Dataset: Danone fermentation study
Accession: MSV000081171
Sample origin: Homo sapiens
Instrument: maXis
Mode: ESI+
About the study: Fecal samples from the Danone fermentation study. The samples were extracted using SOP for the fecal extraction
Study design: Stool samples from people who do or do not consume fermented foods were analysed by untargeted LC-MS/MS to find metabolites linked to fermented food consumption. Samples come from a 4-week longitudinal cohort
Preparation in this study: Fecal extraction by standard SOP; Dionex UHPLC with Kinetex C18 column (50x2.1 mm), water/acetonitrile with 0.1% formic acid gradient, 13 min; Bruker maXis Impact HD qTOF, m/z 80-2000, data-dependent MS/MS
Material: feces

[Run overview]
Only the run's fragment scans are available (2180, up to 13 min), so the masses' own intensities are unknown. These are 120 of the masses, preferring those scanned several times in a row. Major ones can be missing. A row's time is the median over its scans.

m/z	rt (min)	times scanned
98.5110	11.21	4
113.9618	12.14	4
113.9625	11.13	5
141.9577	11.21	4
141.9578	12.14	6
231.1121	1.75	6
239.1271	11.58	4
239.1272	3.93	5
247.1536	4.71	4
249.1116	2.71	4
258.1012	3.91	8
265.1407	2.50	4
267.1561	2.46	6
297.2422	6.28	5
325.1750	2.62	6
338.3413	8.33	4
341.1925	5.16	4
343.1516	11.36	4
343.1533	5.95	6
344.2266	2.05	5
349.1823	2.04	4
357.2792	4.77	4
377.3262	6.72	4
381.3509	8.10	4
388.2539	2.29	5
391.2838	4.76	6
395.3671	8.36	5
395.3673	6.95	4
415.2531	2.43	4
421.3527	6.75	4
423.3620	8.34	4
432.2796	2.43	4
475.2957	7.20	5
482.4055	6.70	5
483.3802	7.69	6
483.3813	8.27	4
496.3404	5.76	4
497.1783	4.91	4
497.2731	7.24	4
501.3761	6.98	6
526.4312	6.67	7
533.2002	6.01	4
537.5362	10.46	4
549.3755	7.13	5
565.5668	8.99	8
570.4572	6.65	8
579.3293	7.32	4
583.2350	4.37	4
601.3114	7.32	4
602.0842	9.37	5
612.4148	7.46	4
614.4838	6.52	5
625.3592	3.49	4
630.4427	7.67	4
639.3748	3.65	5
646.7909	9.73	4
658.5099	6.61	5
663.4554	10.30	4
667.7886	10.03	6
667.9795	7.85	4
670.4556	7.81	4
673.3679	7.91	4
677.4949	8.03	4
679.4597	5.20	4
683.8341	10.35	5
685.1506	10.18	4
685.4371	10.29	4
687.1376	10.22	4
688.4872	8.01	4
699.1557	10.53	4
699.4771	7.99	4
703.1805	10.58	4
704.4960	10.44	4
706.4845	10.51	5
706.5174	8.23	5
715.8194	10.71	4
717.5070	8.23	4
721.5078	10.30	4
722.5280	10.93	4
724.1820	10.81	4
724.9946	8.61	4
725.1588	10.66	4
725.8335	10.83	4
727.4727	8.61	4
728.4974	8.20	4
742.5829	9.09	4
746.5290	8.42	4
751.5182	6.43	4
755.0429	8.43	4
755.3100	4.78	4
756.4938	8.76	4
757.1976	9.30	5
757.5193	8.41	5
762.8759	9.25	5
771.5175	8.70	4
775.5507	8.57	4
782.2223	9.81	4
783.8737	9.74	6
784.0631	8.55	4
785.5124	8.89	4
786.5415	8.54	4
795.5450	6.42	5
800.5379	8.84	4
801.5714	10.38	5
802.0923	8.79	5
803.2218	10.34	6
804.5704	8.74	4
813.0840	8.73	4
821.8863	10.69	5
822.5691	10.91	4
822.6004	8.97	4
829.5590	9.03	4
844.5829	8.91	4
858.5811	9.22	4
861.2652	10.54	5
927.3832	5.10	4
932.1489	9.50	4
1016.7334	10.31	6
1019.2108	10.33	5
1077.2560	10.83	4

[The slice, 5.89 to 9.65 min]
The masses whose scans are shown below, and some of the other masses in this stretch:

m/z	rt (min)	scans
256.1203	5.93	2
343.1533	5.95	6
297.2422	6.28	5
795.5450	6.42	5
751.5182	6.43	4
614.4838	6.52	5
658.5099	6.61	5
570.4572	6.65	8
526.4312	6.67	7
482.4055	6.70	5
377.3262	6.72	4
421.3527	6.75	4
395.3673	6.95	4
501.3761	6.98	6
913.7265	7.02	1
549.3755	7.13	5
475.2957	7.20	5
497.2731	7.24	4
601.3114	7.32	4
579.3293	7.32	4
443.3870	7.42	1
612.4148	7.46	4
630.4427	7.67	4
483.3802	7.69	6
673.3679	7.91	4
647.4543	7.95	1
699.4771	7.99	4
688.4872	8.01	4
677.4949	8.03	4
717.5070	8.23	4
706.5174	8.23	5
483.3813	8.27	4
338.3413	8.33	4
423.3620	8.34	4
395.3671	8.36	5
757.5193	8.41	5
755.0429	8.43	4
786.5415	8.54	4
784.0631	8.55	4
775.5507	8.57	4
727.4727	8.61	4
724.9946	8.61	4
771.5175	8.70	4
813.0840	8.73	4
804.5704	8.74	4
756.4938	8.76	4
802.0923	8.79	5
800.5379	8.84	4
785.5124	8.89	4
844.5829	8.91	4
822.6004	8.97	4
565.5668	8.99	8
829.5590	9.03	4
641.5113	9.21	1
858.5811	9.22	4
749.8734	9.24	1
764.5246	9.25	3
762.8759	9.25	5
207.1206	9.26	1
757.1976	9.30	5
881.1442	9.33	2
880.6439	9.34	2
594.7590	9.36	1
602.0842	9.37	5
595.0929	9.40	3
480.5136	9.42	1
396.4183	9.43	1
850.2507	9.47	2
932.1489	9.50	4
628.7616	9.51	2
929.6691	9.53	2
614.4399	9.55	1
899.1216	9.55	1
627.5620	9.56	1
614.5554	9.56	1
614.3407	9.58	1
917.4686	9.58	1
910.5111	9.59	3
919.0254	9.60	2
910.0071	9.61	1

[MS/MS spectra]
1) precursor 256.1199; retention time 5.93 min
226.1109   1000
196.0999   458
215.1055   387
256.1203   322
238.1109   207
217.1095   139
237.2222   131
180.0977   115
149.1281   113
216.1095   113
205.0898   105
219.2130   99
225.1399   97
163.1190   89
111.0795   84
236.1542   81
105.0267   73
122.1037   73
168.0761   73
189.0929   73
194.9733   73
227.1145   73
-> No confident match or formula.

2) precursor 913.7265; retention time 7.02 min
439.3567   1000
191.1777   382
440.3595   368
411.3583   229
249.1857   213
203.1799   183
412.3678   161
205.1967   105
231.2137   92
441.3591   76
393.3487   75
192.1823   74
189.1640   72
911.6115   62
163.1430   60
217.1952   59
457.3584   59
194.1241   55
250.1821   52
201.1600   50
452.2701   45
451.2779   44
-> Best ion formula, uncertain: C60H97O6+. Another ion of the same compound would help confirm this. Confidence 0.68.
Fragment ions:
- 189.1640 = C14H21+
- 203.1799 = C15H23+
- 217.1952 = C16H25+
- 249.1857 = C16H25O2+
- 393.3487 = C29H45+
- 412.3678 = C29H48O+•
- 439.3567 = C30H47O2+

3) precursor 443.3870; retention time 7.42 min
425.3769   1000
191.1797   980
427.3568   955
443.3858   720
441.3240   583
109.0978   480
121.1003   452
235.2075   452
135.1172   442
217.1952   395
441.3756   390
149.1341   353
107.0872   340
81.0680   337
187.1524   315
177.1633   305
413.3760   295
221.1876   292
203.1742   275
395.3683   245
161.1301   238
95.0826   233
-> Ion formula C30H51O2+; adduct and structure open.

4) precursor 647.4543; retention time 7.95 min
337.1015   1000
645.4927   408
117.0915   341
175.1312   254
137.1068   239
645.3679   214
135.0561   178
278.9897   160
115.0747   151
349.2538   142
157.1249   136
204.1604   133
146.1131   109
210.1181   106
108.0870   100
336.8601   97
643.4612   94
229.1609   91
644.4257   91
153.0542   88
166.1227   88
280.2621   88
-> Small ions: 166.1227 C10H16NO+, 137.1068 C8H13N2+, 117.0915 C6H13O2+.

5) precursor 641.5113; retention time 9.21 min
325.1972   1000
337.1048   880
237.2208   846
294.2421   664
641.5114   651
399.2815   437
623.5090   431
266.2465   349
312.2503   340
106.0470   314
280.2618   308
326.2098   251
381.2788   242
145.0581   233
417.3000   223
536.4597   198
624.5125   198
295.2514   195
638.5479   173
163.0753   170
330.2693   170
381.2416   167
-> Best ion formula, uncertain: C36H69N2O7+.

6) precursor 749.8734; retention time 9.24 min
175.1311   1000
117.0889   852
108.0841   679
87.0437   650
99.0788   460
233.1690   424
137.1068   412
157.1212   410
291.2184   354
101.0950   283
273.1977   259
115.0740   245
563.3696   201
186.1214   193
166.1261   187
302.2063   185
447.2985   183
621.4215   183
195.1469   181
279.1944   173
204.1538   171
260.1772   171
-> Small ions: 137.1068 C8H13N2+, 87.0437 C4H7O2+.

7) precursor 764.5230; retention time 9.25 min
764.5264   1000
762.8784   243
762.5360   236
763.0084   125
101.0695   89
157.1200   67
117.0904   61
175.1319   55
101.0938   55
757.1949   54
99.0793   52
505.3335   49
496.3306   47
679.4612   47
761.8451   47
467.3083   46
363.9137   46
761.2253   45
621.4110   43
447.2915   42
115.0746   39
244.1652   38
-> Best ion formula, uncertain: C43H75NO8P+. This scan alone may not settle the call.

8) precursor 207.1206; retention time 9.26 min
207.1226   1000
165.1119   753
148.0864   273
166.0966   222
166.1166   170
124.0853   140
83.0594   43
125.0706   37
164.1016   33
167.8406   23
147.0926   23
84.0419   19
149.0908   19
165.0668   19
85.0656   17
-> Small ions: 83.0594 C4H7N2+.

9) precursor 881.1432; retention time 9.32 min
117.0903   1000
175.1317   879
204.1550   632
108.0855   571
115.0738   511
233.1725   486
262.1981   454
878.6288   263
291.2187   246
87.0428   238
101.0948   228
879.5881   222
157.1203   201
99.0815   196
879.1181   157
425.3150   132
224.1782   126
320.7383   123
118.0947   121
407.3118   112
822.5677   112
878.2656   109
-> No annotation.

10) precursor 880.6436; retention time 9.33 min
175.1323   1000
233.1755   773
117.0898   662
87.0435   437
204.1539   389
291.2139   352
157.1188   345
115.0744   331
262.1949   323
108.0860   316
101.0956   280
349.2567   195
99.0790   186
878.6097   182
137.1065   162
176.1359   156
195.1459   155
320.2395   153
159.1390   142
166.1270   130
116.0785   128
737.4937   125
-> Small ions: 137.1065 C8H13N2+, 87.0435 C4H7O2+.

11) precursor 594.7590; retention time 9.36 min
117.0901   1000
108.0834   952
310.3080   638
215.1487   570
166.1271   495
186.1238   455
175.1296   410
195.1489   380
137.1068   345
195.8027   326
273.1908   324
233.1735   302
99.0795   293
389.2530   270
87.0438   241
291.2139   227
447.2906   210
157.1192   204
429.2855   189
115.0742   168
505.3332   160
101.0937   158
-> Small ions: 137.1068 C8H13N2+, 87.0438 C4H7O2+.

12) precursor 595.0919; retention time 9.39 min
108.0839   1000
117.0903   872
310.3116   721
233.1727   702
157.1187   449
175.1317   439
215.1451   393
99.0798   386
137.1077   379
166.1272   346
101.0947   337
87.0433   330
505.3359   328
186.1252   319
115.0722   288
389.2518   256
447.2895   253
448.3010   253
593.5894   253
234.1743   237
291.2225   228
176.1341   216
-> Small ions: 137.1077 C8H13N2+, 87.0433 C4H7O2+.

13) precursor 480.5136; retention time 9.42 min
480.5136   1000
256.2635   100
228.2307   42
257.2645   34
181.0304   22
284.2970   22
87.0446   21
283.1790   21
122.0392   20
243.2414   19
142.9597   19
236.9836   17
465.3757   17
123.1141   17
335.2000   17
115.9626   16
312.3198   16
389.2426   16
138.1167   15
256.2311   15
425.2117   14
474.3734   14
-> Ion formula C32H66NO+; adduct and structure open.

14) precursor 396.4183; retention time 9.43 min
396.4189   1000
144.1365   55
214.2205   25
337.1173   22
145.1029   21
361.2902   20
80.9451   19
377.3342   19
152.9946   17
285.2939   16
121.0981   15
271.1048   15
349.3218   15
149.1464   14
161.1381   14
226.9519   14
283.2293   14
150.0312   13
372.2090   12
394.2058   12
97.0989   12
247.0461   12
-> Best ion formula, uncertain: C26H54NO+. This scan alone may not settle the call.

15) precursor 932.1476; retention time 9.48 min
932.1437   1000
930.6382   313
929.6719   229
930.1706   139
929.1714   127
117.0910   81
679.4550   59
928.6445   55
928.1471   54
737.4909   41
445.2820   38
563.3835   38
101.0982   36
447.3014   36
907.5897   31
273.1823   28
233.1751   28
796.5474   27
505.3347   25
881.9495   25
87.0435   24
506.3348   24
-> Small ions: 117.0910 C6H13O2+, 87.0435 C4H7O2+.

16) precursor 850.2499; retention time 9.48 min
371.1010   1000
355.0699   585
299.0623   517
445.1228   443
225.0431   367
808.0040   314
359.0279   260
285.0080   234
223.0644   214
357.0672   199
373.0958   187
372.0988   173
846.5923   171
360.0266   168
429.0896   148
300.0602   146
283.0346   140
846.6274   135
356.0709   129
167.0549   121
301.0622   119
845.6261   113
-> Reads as siloxane background ion. Confidence 0.95.

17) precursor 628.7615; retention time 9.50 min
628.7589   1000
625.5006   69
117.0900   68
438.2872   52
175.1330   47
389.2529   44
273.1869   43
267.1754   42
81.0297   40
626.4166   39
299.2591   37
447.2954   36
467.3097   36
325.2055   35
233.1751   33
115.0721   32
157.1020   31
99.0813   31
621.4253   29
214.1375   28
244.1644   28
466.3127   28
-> Reads as inorganic or metal-containing ion. This scan alone may not settle the call. Confidence 0.78.

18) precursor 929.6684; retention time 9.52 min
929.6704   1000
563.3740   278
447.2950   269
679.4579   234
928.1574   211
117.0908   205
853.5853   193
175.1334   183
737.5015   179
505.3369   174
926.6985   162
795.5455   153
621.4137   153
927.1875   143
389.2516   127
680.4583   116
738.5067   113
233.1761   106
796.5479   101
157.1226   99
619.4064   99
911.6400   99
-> Small ions: 157.1226 C9H17O2+.

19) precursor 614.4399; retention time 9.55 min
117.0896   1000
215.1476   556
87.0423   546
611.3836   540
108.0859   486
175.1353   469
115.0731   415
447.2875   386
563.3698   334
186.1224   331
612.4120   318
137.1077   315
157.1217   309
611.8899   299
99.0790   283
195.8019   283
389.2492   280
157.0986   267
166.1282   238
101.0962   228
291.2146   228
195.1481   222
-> Small ions: 137.1077 C8H13N2+, 101.0962 C6H13O+.

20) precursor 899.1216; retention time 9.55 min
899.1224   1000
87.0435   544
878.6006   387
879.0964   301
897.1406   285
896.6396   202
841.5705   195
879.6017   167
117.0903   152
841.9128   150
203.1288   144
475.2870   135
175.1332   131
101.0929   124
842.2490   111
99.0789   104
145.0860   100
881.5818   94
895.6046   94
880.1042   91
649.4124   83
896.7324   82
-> Small ions: 145.0860 C7H13O3+, 87.0435 C4H7O2+.

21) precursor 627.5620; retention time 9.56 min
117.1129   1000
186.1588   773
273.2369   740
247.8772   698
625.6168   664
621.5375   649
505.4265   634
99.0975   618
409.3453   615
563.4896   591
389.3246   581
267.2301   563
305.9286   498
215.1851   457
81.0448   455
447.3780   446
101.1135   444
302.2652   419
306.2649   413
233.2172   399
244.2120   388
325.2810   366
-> Small ions: 117.1129 C4H13N4+, 81.0448 C4H5N2+.

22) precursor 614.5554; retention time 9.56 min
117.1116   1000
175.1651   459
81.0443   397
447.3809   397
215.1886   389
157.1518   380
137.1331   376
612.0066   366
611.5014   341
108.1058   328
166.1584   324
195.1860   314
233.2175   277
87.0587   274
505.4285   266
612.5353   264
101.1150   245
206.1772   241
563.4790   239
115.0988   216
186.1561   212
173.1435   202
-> Small ions: 166.1584 C11H20N+, 137.1331 C10H17+, 81.0443 C4H5N2+.

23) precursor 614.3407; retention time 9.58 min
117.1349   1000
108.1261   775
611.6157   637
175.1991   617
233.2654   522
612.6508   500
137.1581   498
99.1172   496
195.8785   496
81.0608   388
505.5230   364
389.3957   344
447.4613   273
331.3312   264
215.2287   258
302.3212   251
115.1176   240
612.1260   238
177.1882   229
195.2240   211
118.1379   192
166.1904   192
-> Small ions: 99.1172 C7H15+.

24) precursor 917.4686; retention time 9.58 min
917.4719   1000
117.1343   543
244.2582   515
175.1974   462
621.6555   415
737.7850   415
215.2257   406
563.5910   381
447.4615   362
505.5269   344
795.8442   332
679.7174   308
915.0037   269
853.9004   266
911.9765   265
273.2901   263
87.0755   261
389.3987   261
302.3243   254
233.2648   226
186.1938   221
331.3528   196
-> No annotation.

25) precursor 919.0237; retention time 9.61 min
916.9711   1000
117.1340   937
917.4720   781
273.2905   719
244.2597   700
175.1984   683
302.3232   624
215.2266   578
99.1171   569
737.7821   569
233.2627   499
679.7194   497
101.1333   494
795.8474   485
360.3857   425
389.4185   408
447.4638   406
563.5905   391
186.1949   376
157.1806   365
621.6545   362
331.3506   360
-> Small ions: 101.1333 C7H17+, 99.1171 C7H15+.

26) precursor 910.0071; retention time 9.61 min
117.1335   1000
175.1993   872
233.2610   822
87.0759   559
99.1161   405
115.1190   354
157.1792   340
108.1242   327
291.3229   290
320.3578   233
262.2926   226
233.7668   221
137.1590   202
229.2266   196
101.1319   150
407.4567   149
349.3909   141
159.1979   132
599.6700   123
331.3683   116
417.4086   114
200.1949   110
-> Small ions: 101.1319 C7H17+, 99.1161 C7H15+.

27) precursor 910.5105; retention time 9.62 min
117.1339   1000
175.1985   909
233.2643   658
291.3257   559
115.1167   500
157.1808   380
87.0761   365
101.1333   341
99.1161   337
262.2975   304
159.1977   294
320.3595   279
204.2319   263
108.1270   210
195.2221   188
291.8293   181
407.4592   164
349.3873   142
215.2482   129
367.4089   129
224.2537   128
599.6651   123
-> Small ions: 101.1333 C7H17+, 99.1161 C7H15+.

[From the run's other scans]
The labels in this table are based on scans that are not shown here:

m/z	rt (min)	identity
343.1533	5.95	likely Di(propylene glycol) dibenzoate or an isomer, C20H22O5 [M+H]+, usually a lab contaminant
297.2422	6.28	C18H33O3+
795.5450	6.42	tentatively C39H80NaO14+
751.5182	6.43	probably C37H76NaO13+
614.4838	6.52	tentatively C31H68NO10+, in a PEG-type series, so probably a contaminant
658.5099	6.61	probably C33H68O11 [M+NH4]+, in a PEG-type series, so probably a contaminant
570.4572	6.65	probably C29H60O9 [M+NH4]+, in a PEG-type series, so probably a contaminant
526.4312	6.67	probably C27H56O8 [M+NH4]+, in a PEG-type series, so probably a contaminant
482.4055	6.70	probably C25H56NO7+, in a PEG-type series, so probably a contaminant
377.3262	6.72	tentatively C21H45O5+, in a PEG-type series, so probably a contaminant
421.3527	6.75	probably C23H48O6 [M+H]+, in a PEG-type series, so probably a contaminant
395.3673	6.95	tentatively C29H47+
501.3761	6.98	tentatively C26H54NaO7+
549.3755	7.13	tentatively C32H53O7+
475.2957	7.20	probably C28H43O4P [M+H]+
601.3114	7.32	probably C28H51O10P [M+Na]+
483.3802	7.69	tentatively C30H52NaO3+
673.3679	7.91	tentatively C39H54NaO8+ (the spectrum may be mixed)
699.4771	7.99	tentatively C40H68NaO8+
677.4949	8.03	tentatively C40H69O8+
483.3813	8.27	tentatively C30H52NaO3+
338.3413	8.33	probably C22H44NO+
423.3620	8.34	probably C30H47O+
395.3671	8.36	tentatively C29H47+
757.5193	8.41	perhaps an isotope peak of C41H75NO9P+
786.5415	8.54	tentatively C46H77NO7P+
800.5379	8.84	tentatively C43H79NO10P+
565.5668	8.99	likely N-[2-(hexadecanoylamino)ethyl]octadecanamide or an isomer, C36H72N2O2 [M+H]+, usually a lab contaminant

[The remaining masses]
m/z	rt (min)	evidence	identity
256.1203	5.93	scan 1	unassigned
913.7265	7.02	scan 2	tentatively C60H97O6+
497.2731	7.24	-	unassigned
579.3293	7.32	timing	probably [M+H]+ of the molecule that gives 601.3114 (C28H51O10P)
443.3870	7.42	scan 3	probably C30H51O2+
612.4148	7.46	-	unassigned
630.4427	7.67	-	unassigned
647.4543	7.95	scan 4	unassigned
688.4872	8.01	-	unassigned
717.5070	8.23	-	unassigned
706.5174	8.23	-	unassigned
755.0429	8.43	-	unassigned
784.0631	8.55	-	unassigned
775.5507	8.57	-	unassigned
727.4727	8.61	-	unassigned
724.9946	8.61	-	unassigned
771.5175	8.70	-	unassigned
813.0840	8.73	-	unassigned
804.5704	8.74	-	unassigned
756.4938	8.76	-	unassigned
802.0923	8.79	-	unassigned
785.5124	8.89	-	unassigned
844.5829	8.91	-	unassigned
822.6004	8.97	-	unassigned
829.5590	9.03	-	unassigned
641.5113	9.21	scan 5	tentatively C36H69N2O7+
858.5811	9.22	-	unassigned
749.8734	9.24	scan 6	unassigned
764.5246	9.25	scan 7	tentatively C43H75NO8P+
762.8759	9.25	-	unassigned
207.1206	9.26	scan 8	unassigned
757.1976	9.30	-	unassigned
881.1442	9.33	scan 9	unassigned
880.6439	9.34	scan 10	unassigned
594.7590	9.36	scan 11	unassigned
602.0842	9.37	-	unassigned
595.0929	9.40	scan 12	unassigned
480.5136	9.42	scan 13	probably C32H66NO+
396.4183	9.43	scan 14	tentatively C26H54NO+
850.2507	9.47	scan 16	probably a siloxane background ion
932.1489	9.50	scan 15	unassigned
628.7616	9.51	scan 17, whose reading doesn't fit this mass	unassigned
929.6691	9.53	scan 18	unassigned
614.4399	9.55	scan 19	unassigned
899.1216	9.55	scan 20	unassigned
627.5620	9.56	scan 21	unassigned
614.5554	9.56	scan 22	unassigned
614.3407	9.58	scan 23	unassigned
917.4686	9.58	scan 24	unassigned
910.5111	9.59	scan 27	unassigned
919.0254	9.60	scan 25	unassigned
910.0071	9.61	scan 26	unassigned

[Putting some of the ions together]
- At 7.32 min, 2 masses probably come from one molecule, C28H51O10P: 601.3114 [M+Na]+ and 579.3293 [M+H]+.